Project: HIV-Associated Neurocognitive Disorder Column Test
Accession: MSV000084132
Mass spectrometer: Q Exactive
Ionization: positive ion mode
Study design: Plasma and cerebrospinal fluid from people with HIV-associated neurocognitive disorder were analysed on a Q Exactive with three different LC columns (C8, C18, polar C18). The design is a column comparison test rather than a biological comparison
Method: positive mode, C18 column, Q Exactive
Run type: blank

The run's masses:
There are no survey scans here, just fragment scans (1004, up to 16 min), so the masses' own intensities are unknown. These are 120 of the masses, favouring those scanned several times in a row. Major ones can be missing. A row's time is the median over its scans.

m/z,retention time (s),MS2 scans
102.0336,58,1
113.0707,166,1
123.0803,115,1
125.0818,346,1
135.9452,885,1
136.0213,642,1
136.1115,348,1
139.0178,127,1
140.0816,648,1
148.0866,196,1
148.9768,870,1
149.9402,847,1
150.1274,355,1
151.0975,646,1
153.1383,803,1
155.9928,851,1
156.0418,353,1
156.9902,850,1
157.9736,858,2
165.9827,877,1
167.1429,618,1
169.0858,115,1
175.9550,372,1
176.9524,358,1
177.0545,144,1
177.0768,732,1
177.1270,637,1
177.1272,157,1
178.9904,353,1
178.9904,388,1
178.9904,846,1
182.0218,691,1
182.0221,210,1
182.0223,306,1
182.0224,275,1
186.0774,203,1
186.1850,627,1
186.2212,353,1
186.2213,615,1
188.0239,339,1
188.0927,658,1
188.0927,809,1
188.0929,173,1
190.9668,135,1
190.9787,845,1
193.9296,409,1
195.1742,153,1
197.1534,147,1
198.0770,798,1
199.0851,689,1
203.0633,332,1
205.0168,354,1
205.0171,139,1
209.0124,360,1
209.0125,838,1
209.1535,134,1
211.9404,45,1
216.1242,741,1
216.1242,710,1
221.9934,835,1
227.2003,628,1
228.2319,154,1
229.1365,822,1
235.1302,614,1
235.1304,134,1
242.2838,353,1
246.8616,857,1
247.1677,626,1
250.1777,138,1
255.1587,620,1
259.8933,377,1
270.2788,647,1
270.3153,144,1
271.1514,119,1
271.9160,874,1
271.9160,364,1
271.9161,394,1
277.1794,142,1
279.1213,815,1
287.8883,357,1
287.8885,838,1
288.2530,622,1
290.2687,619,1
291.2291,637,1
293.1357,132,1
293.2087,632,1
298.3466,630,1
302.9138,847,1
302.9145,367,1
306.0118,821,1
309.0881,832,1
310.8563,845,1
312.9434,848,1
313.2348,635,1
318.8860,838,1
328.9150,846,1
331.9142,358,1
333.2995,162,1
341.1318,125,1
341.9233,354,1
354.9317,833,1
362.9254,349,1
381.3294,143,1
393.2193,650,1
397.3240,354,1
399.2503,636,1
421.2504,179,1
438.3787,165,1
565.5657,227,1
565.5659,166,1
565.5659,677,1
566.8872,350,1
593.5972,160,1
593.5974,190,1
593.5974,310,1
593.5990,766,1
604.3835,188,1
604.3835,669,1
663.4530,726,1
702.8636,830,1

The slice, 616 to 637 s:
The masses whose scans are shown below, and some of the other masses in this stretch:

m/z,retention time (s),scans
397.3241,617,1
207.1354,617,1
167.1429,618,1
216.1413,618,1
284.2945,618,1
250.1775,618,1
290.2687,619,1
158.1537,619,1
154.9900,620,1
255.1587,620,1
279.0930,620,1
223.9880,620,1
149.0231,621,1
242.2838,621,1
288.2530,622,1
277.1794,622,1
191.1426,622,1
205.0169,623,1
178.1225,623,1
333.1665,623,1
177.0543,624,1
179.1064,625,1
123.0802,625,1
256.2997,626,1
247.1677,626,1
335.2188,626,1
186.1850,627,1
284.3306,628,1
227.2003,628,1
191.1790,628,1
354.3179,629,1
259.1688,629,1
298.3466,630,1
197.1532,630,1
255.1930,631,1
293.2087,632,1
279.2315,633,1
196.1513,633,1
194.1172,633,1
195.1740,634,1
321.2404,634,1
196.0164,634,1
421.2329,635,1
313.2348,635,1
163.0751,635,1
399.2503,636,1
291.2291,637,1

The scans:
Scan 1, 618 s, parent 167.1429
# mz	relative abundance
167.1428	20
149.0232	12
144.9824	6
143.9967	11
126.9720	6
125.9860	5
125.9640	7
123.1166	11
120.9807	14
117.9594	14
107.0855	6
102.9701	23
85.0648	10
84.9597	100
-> Ion formula probably C11H19O+. The call may need more than this one scan. Some main peaks are unassigned, so the spectrum may be mixed.

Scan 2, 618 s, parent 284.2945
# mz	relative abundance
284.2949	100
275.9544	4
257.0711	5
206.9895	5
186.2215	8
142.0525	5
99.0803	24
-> Ion formula C18H38NO+; adduct and structure open. (p = 0.99).
Peaks:
  99.0803 = C6H11O+
  186.2215 = C12H28N+ loss of C6H10O
  284.2949 = precursor

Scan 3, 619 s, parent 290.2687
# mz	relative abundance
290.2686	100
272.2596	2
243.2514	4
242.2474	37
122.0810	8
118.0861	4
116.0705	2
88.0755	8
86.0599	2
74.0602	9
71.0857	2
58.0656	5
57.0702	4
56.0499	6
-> Tentatively N,N-bis(2-hydroxyethyl)dodecan-1-amine oxide, CCCCCCCCCCCC[N+]([O-])(CCO)CCO or a related isomer (C16H35NO3, [M+H]+). (p = 0.51).
Peaks:
  56.0499 = C3H6N+
  57.0702 = C4H9+
  58.0656 = C3H8N+
  71.0857 = C5H11+
  74.0602 = C3H8NO+
  86.0599 = C4H8NO+
  88.0755 = C4H10NO+
  116.0705 = C5H10NO2+
  118.0861 = C5H12NO2+
  122.0810 = C4H12NO3+
  242.2474 = C15H32NO+ loss of CH4O2
  290.2686 = precursor
Structure candidates for C16H35NO3 [M+H]+, most likely first:
  N,N-bis(2-hydroxyethyl)dodecan-1-amine oxide, CCCCCCCCCCCC[N+]([O-])(CCO)CCO (31%)
  none of these (69%)

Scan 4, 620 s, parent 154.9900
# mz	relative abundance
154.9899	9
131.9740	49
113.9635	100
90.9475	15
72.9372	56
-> Reads as inorganic or metal-containing ion. (p = 0.80)

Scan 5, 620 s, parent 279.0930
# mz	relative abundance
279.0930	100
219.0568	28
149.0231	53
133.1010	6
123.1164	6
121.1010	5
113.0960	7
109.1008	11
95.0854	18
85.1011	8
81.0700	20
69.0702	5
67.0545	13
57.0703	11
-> Ion formula probably C18H16OP+.

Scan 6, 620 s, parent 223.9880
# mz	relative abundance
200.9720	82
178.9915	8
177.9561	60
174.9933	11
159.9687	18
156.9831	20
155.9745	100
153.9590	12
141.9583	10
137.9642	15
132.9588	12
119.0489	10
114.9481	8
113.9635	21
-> Reads as inorganic or metal-containing ion. (p = 0.80)

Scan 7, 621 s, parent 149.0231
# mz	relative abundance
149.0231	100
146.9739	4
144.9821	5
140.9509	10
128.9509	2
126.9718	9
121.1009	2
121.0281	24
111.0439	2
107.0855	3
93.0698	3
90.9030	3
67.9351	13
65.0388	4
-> Ion formula C8H5O3+; adduct and structure open.

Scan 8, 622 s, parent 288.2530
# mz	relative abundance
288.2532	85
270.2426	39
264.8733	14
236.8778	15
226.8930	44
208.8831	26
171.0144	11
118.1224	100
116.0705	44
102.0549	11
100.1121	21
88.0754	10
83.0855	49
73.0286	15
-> Ion C16H34NO3+, likely [M+H]+ of C16H33NO3; structure open. (p = 0.71).
Peaks:
  73.0286 = C3H5O2+
  83.0855 = C6H11+
  88.0754 = C4H10NO+
  100.1121 = C6H14N+
  102.0549 = C4H8NO2+
  116.0705 = C5H10NO2+
  118.1224 = C6H16NO+
  270.2426 = C16H32NO2+ loss of H2O
  288.2532 = precursor

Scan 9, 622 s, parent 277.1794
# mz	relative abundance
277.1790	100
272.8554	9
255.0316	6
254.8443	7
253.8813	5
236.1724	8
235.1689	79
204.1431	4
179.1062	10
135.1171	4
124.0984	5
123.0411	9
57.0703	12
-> Precursor loses C2H2O to 235.1689. Candidate ion formulas, none certain: C17H25O3+ 0.71. Assuming C17H25O3+: fragment formulas: 235.1689 C15H23O2+, 179.1062 C11H15O2+, 135.1171 C10H15+, 57.0703 C4H9+. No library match.

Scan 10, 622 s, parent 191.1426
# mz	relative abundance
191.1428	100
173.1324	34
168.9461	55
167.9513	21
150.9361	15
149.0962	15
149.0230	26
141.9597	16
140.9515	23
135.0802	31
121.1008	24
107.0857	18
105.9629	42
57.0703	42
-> Ion formula C13H19O+; adduct and structure open. (p = 0.98).
Peaks:
  57.0703 = C4H9+
  107.0857 = C8H11+ loss of C5H8O
  121.1008 = C9H13+ loss of C4H6O
  135.0802 = C9H11O+ loss of C4H8
  149.0962 = C10H13O+ loss of C3H6
  173.1324 = C13H17+ loss of H2O
  191.1428 = precursor

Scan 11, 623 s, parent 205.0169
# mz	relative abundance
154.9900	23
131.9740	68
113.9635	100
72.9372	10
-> Reads as inorganic or metal-containing ion. (p = 0.80)

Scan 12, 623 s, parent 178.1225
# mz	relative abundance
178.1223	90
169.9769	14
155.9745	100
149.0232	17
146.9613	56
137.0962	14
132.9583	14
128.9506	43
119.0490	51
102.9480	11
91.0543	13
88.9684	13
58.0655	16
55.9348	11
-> Ion formula probably C11H16NO+. The call may need more than this one scan. Some main peaks are unassigned, so the spectrum may be mixed.

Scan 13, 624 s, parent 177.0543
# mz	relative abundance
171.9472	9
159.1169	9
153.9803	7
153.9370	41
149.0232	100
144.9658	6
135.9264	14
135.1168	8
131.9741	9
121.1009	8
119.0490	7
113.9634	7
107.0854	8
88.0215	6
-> Tentatively Monoethyl phthalate, CCOC(=O)c1ccccc1C(=O)O (C10H10O4, [M+H-H2O]+). (p = 0.62).
Peaks:
  119.0490 = C8H7O+ loss of C2H2O2
  149.0232 = C8H5O3+ loss of C2H4
Structure candidates for C10H10O4 [M+H-H2O]+, most likely first:
  Monoethyl phthalate, CCOC(=O)c1ccccc1C(=O)O (62%)
  none of these (38%)

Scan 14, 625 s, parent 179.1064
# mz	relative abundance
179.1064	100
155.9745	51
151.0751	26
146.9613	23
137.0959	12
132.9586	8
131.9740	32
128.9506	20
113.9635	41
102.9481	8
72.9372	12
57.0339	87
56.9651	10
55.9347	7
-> Ion C11H15O2+, likely [M+H]+ of C11H14O2; structure open.

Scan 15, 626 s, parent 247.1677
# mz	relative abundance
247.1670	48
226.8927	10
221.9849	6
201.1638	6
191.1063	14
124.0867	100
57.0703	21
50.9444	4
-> The ion at 124.0867 would be the monomer if this is a proton-bound dimer. Precursor loses C4H8 to 191.1063. By mass alone: 124.0867 C6H10N3+, 57.0703 C4H9+. Formula: undetermined. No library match.

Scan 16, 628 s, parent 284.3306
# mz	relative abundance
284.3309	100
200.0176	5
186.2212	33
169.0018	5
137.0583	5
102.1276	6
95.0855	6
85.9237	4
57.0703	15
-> Ion formula C19H42N+; adduct and structure open. (p = 1.00).
Peaks:
  57.0703 = C4H9+
  102.1276 = C6H16N+
  186.2212 = C12H28N+ loss of C7H14
  284.3309 = precursor

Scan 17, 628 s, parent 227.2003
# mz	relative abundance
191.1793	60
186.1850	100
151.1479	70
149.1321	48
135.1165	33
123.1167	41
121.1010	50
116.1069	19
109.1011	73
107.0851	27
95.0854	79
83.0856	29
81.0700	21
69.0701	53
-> Ion C14H27O2+, likely [M+H]+ of C14H26O2; structure open. (p = 0.93).
Peaks:
  69.0701 = C5H9+
  81.0700 = C6H9+
  83.0856 = C6H11+
  95.0854 = C7H11+
  107.0851 = C8H11+
  109.1011 = C8H13+
  121.1010 = C9H13+
  123.1167 = C9H15+
  149.1321 = C11H17+
  151.1479 = C11H19+ loss of C3H8O2
  191.1793 = C14H23+ loss of 2 H2O

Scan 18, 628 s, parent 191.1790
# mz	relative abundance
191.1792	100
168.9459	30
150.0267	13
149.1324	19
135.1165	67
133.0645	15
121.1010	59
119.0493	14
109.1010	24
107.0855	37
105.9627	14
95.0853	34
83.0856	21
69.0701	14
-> Appears at about the same time as scan 17, and together they fit one molecule, C14H26O2, as [M+H]+ there and [M+H-2H2O]+ here. So this ion is probably C14H23+.
Peaks:
  69.0701 = C5H9+
  83.0856 = C6H11+
  95.0853 = C7H11+ loss of C7H12
  107.0855 = C8H11+ loss of C6H12
  109.1010 = C8H13+ loss of C6H10
  121.1010 = C9H13+ loss of C5H10
  135.1165 = C10H15+ loss of C4H8
  149.1324 = C11H17+ loss of C3H6
  191.1792 = precursor

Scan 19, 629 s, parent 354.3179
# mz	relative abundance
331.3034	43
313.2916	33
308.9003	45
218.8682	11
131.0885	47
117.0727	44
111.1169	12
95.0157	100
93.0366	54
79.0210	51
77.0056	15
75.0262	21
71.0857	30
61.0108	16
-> By mass alone: 111.1169 C8H15+, 71.0857 C5H11+. Formula: undetermined. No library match.

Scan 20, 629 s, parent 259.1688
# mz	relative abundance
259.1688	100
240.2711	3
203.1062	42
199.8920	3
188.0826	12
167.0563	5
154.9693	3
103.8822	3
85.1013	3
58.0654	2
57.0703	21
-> Ion formula C17H23O2+; adduct and structure open. (p = 0.99).
Peaks:
  57.0703 = C4H9+
  85.1013 = C6H13+
  188.0826 = C12H12O2+•
  203.1062 = C13H15O2+ loss of C4H8
  259.1688 = precursor

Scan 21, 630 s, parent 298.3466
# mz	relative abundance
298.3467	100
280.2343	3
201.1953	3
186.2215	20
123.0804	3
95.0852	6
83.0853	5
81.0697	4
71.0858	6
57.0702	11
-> Ion formula C20H44N+; adduct and structure open. (p = 0.99).
Peaks:
  57.0702 = C4H9+
  71.0858 = C5H11+
  83.0853 = C6H11+
  186.2215 = C12H28N+
  298.3467 = precursor

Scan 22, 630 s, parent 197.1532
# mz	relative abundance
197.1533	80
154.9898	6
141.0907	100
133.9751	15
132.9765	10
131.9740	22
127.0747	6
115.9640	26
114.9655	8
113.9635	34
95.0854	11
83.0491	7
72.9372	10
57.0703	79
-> Ion formula probably C12H21O2+. The call may need more than this one scan. (p = 0.84).
Peaks:
  57.0703 = C4H9+
  83.0491 = C5H7O+
  95.0854 = C7H11+
  127.0747 = C7H11O2+ loss of C5H10
  141.0907 = C8H13O2+ loss of C4H8
  197.1533 = precursor
Structure candidates for C12H20O2 [M+H]+, most likely first:
  2-tert-butyl-5,5-dimethylcyclohexane-1,3-dione, CC1(C)CC(=O)C(C(C)(C)C)C(=O)C1 (32%)
  5,5-dimethyl-3-(2-methylpropoxy)cyclohex-2-en-1-one, CC(C)COC1=CC(=O)CC(C)(C)C1 (4%)
  none of these (64%)

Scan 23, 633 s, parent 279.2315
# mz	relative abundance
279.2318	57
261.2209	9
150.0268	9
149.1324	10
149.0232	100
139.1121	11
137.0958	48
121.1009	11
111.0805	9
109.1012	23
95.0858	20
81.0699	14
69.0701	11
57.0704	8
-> Ion formula C18H31O2+; adduct and structure open. (p = 0.98).
Peaks:
  57.0704 = C4H9+
  69.0701 = C5H9+
  81.0699 = C6H9+
  95.0858 = C7H11+
  109.1012 = C8H13+
  111.0805 = C7H11O+
  121.1009 = C9H13+
  137.0958 = C9H13O+
  139.1121 = C9H15O+
  149.1324 = C11H17+
  261.2209 = C18H29O+ loss of H2O
  279.2318 = precursor

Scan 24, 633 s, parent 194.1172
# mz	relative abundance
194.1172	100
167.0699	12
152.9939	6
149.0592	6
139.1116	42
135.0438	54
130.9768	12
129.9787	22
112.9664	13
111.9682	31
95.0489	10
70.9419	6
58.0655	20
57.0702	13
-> Ion C11H16NO2+, likely [M+H]+ of C11H15NO2; structure open. (p = 0.84).
Peaks:
  57.0702 = C4H9+
  58.0655 = C3H8N+
  95.0489 = C6H7O+ loss of C5H9NO
  135.0438 = C8H7O2+ loss of C3H9N
  139.1116 = C9H15O+ loss of C2HNO
  149.0592 = C9H9O2+ loss of C2H7N
  194.1172 = precursor
Structure candidates for C11H15NO2 [M+H]+, most likely first:
  1,3-Benzodioxolylbutanamine, CCC(N)Cc1ccc2c(c1)OCO2 (7%)
  CNC(C)Cc1cccc(C(=O)O)c1 (in silico) (5%)
  4-(propylaminomethyl)benzoic acid, CCCNCc1ccc(C(=O)O)cc1 (3%)
  none of these (85%)

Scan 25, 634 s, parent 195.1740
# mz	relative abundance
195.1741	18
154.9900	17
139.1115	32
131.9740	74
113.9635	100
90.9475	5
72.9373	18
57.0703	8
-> Ion formula probably C13H23O+. The call may need more than this one scan. Some main peaks are unassigned, so the spectrum may be mixed.

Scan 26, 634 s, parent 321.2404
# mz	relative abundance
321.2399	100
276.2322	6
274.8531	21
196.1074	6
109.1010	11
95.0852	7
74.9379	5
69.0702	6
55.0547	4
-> By mass alone: 109.1010 C8H13+, 95.0852 C7H11+, 69.0702 C5H9+. Formula: undetermined. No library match.

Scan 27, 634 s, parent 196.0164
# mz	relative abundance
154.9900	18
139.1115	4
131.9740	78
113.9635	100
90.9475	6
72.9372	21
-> Reads as inorganic or metal-containing ion. (p = 0.80)

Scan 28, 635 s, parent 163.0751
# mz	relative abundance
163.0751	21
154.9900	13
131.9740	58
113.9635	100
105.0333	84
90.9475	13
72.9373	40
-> Ion formula C10H11O2+; adduct and structure open. Some main peaks are unassigned, so the spectrum may be mixed.

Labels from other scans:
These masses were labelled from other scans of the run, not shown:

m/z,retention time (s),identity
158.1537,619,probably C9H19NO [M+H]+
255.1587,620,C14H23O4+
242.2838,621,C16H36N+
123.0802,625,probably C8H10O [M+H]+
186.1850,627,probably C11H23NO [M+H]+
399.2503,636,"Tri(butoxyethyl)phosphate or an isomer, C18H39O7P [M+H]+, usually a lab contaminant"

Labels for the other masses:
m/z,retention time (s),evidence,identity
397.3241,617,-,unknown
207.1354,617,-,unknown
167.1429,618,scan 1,tentatively C11H19O+ (the spectrum may be mixed)
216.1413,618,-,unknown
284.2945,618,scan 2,C18H38NO+
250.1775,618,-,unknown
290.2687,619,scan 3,"tentatively N,N-bis(2-hydroxyethyl)dodecan-1-amine oxide or an isomer, C16H35NO3 [M+H]+, usually a lab contaminant"
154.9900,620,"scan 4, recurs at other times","probably an inorganic or metal-containing ion (perhaps background, or a peak's tail)"
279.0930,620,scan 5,tentatively C18H16OP+
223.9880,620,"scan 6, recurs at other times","probably an inorganic or metal-containing ion (perhaps background, or a peak's tail)"
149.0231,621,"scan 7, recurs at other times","probably C8H5O3+ (perhaps background, or a peak's tail)"
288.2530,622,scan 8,probably C16H33NO3 [M+H]+
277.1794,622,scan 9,unknown
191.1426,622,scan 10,C13H19O+
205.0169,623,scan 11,probably an inorganic or metal-containing ion
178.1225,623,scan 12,tentatively C11H16NO+ (the spectrum may be mixed)
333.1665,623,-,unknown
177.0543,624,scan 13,"tentatively Monoethyl phthalate, C10H10O4 [M+H-H2O]+, usually a lab contaminant"
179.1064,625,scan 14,probably C11H14O2 [M+H]+
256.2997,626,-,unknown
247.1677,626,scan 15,unknown
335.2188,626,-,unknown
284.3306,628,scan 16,C19H42N+
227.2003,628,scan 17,probably C14H26O2 [M+H]+
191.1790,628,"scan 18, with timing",probably [M+H-2H2O]+ of the molecule that gives 227.2003 (C14H26O2)
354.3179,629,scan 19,unknown
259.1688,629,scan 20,C17H23O2+
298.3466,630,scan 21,C20H44N+
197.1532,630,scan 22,tentatively C12H21O2+
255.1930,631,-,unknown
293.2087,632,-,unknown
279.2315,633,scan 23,C18H31O2+
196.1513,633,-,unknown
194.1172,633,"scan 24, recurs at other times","probably C11H15NO2 [M+H]+ (perhaps background, or a peak's tail)"
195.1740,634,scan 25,tentatively C13H23O+ (the spectrum may be mixed)
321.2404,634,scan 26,unknown
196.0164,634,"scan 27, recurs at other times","probably an inorganic or metal-containing ion (perhaps background, or a peak's tail)"
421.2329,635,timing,"probably [M+Na]+ of the molecule that gives 399.2503 (Tri(butoxyethyl)phosphate or an isomer), usually a lab contaminant"
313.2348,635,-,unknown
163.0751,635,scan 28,probably C10H11O2+ (the spectrum may be mixed)
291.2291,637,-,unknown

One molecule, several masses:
- At 628 s, 2 masses probably come from one molecule, C14H26O2: 227.2003 [M+H]+ and 191.1790 [M+H-2H2O]+.
- At 636 s, 2 masses probably come from one molecule, Tri(butoxyethyl)phosphate or an isomer (C18H39O7P), usually a lab contaminant: 399.2503 [M+H]+ and 421.2329 [M+Na]+.